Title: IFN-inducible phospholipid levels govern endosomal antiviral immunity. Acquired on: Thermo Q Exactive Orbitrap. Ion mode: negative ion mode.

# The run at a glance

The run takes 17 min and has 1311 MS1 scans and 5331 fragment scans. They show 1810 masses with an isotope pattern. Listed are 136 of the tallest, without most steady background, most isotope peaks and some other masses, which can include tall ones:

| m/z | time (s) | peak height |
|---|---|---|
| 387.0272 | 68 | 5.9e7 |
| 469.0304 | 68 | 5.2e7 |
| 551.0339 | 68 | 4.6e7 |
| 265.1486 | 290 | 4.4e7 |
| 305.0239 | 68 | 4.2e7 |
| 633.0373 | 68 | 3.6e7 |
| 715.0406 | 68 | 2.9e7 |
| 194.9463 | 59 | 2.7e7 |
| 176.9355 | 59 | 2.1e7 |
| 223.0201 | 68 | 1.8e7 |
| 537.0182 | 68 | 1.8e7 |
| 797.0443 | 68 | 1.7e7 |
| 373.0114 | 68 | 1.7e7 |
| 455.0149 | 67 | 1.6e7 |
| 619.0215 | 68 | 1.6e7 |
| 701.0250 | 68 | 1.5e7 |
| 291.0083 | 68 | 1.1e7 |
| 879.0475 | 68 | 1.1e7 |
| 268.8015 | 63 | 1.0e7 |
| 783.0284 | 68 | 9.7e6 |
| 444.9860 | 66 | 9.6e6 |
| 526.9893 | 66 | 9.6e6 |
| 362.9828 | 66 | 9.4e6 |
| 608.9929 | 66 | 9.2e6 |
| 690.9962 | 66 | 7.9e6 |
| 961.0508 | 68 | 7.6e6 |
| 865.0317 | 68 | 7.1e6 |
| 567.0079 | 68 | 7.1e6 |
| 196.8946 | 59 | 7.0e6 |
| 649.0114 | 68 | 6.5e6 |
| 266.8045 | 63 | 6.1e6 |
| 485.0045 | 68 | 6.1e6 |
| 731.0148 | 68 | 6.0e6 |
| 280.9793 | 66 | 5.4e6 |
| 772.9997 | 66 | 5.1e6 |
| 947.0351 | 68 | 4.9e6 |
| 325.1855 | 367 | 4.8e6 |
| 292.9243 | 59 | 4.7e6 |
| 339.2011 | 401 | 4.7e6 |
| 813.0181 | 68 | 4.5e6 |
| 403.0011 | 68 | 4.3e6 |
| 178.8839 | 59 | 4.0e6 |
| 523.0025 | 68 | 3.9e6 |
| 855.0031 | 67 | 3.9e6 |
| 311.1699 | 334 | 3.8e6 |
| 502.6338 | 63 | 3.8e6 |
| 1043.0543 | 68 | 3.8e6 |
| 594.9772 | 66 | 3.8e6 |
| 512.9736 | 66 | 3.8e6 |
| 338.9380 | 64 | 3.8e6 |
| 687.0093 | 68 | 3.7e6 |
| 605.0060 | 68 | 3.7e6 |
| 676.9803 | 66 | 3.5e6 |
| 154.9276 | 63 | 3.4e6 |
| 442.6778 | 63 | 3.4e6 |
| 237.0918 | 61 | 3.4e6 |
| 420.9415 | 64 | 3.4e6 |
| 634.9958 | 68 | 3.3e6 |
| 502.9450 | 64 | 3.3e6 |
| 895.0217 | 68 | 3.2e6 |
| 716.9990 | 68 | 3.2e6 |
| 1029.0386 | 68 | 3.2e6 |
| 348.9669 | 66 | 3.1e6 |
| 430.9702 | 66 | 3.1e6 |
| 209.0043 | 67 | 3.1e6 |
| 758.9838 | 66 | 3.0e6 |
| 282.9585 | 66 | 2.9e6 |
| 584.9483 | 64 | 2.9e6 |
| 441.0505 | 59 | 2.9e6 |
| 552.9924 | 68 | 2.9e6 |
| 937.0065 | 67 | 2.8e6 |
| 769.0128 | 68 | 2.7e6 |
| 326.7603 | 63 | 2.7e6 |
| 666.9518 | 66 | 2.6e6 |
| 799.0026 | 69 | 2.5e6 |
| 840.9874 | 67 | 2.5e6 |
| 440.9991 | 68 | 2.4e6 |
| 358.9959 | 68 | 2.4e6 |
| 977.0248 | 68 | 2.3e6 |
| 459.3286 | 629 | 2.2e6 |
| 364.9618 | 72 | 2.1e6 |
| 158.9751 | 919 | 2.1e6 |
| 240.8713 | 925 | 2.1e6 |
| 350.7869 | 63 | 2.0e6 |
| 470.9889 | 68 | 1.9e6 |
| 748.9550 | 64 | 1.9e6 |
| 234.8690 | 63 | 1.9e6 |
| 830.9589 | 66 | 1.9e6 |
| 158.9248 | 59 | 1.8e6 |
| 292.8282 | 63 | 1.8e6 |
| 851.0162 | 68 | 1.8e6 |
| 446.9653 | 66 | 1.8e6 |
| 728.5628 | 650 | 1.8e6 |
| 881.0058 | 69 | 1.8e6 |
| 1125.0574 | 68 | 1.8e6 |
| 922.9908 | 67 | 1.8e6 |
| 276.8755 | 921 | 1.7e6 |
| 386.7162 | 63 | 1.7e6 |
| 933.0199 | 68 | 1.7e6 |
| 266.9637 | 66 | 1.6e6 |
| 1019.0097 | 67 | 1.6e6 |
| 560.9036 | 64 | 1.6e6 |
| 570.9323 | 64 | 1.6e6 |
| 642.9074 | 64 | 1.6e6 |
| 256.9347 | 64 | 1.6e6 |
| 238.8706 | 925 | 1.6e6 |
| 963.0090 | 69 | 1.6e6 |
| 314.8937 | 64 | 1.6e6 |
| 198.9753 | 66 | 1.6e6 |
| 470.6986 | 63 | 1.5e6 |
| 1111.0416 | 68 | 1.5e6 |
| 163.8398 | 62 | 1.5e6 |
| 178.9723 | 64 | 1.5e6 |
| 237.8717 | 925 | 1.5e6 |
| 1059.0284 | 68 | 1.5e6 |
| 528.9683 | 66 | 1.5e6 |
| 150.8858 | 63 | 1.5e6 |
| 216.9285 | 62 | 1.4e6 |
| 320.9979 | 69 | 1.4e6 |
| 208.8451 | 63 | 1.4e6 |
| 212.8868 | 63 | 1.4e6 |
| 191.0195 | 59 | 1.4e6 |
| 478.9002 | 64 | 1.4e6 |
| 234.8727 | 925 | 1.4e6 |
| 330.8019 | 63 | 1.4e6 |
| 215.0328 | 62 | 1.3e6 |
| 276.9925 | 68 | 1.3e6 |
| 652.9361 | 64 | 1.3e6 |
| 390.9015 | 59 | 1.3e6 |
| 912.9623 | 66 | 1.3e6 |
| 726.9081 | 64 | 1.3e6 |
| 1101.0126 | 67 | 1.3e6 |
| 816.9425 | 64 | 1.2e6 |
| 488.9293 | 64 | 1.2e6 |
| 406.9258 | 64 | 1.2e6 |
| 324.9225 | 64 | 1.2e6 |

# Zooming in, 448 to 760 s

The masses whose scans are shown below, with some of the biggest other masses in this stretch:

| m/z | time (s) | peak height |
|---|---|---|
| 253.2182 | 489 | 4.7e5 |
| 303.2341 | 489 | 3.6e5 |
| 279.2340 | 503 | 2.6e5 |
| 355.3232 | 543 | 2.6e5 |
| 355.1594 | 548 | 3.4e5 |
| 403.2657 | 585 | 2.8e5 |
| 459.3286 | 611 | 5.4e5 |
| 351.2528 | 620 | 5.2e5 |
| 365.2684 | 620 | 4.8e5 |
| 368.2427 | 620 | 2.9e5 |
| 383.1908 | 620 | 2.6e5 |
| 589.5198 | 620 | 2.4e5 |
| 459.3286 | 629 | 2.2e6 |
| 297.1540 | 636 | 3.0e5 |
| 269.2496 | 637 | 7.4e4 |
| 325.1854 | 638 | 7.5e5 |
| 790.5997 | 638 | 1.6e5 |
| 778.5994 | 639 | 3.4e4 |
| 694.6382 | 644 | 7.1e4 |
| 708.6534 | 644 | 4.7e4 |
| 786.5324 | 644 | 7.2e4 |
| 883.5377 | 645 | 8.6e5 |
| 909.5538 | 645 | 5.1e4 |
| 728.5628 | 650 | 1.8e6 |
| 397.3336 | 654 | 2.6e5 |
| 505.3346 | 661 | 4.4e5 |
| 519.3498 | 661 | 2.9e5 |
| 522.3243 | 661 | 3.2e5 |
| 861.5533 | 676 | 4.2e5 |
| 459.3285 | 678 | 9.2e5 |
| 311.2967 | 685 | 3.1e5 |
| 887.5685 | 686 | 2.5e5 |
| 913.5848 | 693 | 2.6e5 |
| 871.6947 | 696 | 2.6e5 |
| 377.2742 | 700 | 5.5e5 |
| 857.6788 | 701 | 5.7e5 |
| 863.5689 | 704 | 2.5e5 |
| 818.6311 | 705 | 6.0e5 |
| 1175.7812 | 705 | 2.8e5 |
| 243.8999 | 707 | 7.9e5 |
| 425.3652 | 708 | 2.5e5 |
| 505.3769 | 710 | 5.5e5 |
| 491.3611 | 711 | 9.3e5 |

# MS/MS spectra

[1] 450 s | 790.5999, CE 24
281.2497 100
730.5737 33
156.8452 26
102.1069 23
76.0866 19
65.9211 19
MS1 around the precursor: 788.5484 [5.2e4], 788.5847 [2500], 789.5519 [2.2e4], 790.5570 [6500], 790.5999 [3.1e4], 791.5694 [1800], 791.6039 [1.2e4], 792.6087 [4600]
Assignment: Likely formula C42H84NO7P ([M+HCOO]-, ion C43H85NO9P-).

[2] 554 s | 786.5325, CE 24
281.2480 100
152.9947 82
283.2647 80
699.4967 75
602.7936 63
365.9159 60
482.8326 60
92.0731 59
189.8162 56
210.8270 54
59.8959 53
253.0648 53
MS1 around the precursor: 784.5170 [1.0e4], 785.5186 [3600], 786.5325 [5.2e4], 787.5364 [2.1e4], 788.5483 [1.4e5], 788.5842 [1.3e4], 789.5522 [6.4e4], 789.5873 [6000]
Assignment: [M-H]- of PS 18:1_18:1, C42H78NO10P (rule-based lipid annotation).
Assigned peaks: 253.0648 C12H14O4P-; 283.2647 C18H35O2-; 699.4967 C39H72O8P-

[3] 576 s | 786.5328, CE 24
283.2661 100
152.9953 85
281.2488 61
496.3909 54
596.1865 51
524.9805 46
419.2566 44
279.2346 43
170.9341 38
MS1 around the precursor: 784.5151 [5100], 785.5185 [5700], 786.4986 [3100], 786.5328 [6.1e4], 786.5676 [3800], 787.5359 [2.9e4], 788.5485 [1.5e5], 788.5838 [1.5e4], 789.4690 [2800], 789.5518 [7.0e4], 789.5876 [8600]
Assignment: The ion is C42H77NO10P-. Class: Glycerophospholipids.
Assigned peaks: 152.9953 C3H6O5P-; 281.2488 C18H33O2-; 419.2566 C21H40O6P-

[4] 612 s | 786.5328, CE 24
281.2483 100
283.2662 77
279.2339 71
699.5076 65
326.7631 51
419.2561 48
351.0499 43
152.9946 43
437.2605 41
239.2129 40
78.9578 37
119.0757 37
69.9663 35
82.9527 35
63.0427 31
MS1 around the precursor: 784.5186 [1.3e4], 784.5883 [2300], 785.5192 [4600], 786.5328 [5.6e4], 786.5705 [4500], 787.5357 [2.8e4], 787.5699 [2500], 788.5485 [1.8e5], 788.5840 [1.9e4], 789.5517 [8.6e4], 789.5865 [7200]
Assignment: The ion is C42H77NO10P-. This scan alone may not settle the call.

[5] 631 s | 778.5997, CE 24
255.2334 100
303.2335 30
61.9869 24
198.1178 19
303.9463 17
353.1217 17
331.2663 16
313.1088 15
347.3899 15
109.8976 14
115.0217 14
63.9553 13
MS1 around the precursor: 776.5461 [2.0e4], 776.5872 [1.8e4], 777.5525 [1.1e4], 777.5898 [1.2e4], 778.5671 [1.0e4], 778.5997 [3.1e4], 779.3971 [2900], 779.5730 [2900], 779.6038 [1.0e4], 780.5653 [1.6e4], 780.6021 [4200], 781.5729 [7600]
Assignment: Ion formula probably C42H85NO9P-.
Assigned peaks: 255.2334 C16H31O2-; 303.2335 C20H31O2-

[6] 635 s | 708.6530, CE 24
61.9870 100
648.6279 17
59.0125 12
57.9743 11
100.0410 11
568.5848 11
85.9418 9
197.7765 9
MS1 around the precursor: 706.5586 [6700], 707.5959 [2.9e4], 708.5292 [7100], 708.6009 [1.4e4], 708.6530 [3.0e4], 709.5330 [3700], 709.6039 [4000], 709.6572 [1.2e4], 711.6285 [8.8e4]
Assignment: Ion formula probably C44H86NO5-. This scan alone may not settle the call.

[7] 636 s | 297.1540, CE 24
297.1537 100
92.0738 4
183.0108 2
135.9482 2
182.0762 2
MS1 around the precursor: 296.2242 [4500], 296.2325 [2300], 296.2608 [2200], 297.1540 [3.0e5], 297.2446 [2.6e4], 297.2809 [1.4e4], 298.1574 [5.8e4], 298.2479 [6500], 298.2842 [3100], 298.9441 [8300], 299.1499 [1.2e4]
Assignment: The ion is C16H25O3S-. This scan alone may not settle the call.

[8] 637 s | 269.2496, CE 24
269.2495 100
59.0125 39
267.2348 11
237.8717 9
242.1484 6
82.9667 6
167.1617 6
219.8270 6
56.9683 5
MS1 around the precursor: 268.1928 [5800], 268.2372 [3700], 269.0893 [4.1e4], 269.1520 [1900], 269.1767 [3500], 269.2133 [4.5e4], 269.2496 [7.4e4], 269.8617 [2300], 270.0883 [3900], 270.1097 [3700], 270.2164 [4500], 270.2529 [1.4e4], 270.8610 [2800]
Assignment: Likely formula C17H34O2 ([M-H]-, ion C17H33O2-). The spectrum may be mixed.

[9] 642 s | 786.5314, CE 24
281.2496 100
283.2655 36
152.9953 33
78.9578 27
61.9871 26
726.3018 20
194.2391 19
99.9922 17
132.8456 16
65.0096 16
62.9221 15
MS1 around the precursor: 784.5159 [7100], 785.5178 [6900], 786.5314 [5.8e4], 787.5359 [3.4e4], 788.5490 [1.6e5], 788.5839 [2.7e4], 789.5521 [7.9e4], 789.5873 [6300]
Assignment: The ion is C42H77NO10P-. Class: Glycerophospholipids.
Assigned peaks: 152.9953 C3H6O5P-; 281.2496 C18H33O2-; 283.2655 C18H35O2-

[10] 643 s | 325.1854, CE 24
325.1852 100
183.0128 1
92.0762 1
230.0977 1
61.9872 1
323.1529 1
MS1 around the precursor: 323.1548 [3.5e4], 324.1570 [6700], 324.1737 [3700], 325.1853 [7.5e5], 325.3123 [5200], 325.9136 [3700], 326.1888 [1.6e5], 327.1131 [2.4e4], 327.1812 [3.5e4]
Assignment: The ion is C18H29O3S-. This scan alone may not settle the call.

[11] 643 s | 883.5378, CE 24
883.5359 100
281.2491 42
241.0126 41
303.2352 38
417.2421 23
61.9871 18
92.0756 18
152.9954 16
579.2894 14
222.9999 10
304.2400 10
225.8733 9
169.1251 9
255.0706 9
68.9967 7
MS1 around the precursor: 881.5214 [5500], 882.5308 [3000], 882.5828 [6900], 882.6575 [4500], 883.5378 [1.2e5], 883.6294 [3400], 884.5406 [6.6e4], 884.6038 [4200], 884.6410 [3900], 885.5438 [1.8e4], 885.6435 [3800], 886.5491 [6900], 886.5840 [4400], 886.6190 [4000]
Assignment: The fragments point to phosphatidylinositol: PI 18:1_20:4, C47H81O13P, [M-H]-.
Assigned peaks: 152.9954 C3H6O5P-; 241.0126 C6H10O8P-; 281.2491 C18H33O2-; 417.2421 C21H38O6P-; 883.5359 C47H80O13P- (precursor)

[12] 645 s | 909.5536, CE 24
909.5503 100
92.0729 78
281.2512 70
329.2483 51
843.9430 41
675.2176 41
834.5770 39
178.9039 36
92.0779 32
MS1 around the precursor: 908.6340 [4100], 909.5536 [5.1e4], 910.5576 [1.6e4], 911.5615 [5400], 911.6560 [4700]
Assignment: Ion formula probably C49H82O13P-. Some main peaks are unassigned, so the spectrum may be mixed.

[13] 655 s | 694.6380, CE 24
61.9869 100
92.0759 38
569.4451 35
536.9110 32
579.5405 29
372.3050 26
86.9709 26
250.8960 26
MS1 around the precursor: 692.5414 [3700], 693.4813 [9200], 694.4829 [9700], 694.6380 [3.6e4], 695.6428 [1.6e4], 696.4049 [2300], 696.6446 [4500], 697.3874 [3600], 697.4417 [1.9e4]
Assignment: Ion formula probably C43H84NO5-. This scan alone may not settle the call.

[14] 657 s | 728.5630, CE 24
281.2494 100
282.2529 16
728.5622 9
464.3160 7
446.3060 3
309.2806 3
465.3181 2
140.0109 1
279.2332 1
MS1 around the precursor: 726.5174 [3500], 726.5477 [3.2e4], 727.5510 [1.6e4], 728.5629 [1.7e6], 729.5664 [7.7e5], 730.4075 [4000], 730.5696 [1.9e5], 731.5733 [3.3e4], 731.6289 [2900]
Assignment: The ion is C41H79NO7P-. Class: Glycerophospholipids.
Assigned peaks: 281.2494 C18H33O2-; 464.3160 C23H47NO6P-; 728.5622 C41H79NO7P- (precursor)

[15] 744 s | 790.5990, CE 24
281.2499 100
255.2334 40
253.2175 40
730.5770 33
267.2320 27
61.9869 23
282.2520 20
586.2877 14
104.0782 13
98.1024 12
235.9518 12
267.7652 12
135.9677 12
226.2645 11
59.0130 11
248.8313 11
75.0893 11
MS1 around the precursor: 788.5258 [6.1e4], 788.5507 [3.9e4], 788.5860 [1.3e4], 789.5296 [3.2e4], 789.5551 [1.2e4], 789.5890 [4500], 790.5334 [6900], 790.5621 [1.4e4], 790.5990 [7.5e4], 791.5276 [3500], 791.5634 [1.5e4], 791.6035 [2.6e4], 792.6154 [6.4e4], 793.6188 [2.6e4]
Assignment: Ion formula probably C43H85NO9P-.
Assigned peaks: 253.2175 C16H29O2-; 255.2334 C16H31O2-; 281.2499 C18H33O2-; 730.5770 C41H81NO7P-

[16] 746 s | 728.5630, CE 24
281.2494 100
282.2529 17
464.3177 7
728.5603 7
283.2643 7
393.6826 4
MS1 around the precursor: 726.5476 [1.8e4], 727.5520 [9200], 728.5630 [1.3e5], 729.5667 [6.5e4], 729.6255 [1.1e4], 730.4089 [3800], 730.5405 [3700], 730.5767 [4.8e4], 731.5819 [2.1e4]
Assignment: Likely formula C41H80NO7P ([M-H]-, ion C41H79NO7P-). Class: Glycerophospholipids.
Assigned peaks: 281.2494 C18H33O2-; 283.2643 C18H35O2-; 728.5603 C41H79NO7P- (precursor)

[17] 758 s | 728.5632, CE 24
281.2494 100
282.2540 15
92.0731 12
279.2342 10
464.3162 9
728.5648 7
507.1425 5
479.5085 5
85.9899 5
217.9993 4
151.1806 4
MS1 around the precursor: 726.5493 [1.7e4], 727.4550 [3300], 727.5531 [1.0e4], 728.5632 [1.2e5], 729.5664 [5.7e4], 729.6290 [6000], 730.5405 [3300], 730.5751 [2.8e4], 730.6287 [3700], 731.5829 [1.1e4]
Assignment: Likely formula C41H80NO7P ([M-H]-, ion C41H79NO7P-). Class: Glycerophospholipids.
Assigned peaks: 279.2342 C18H31O2-; 281.2494 C18H33O2-; 464.3162 C23H47NO6P-; 728.5648 C41H79NO7P- (precursor)

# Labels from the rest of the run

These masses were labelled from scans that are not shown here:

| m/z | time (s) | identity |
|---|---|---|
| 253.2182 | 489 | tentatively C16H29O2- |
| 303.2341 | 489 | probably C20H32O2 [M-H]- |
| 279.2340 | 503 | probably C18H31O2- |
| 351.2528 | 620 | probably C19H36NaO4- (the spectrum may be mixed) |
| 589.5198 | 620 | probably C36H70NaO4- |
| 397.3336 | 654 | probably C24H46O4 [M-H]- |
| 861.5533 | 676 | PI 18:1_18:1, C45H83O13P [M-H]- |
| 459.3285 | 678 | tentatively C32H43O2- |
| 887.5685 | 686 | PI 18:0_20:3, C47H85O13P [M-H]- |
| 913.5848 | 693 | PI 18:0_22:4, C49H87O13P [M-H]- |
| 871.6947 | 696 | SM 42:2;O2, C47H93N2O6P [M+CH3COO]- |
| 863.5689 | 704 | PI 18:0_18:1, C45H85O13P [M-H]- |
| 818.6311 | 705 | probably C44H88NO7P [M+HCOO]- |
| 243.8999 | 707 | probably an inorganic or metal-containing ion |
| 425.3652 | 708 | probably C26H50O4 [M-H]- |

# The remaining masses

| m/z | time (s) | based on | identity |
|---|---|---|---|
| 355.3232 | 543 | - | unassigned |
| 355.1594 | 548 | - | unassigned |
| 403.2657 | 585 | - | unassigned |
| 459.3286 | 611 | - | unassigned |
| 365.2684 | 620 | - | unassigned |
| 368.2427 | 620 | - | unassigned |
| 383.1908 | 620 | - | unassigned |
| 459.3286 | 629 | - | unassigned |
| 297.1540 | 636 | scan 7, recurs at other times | probably C16H25O3S- (perhaps background, or a peak's tail) |
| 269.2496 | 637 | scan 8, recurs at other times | probably C17H34O2 [M-H]- (the spectrum may be mixed) (perhaps background, or a peak's tail) |
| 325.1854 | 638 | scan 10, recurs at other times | probably C18H29O3S- (perhaps background, or a peak's tail) |
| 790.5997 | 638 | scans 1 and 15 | probably C42H84NO7P [M+HCOO]- |
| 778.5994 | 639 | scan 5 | tentatively C42H85NO9P- |
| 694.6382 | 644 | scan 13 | tentatively C43H84NO5- |
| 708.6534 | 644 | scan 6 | tentatively C44H86NO5- |
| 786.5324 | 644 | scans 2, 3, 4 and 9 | PS 18:1_18:1, C42H78NO10P [M-H]- |
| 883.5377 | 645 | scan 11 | PI 18:1_20:4, C47H81O13P [M-H]- |
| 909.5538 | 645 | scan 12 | tentatively C49H82O13P- (the spectrum may be mixed) |
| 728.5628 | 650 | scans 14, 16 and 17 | probably C41H80NO7P [M-H]- |
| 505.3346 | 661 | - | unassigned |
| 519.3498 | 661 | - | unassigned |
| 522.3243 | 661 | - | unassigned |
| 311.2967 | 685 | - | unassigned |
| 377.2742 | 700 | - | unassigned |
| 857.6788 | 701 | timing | probably [M+HCOO]- of the molecule that gives 871.6947 (SM 42:2;O2) |
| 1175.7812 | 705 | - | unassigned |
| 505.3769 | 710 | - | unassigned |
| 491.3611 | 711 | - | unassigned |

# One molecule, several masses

- At 696 s, 2 masses probably come from one molecule, SM 42:2;O2 (C47H93N2O6P): 871.6947 [M+CH3COO]- and 857.6788 [M+HCOO]-.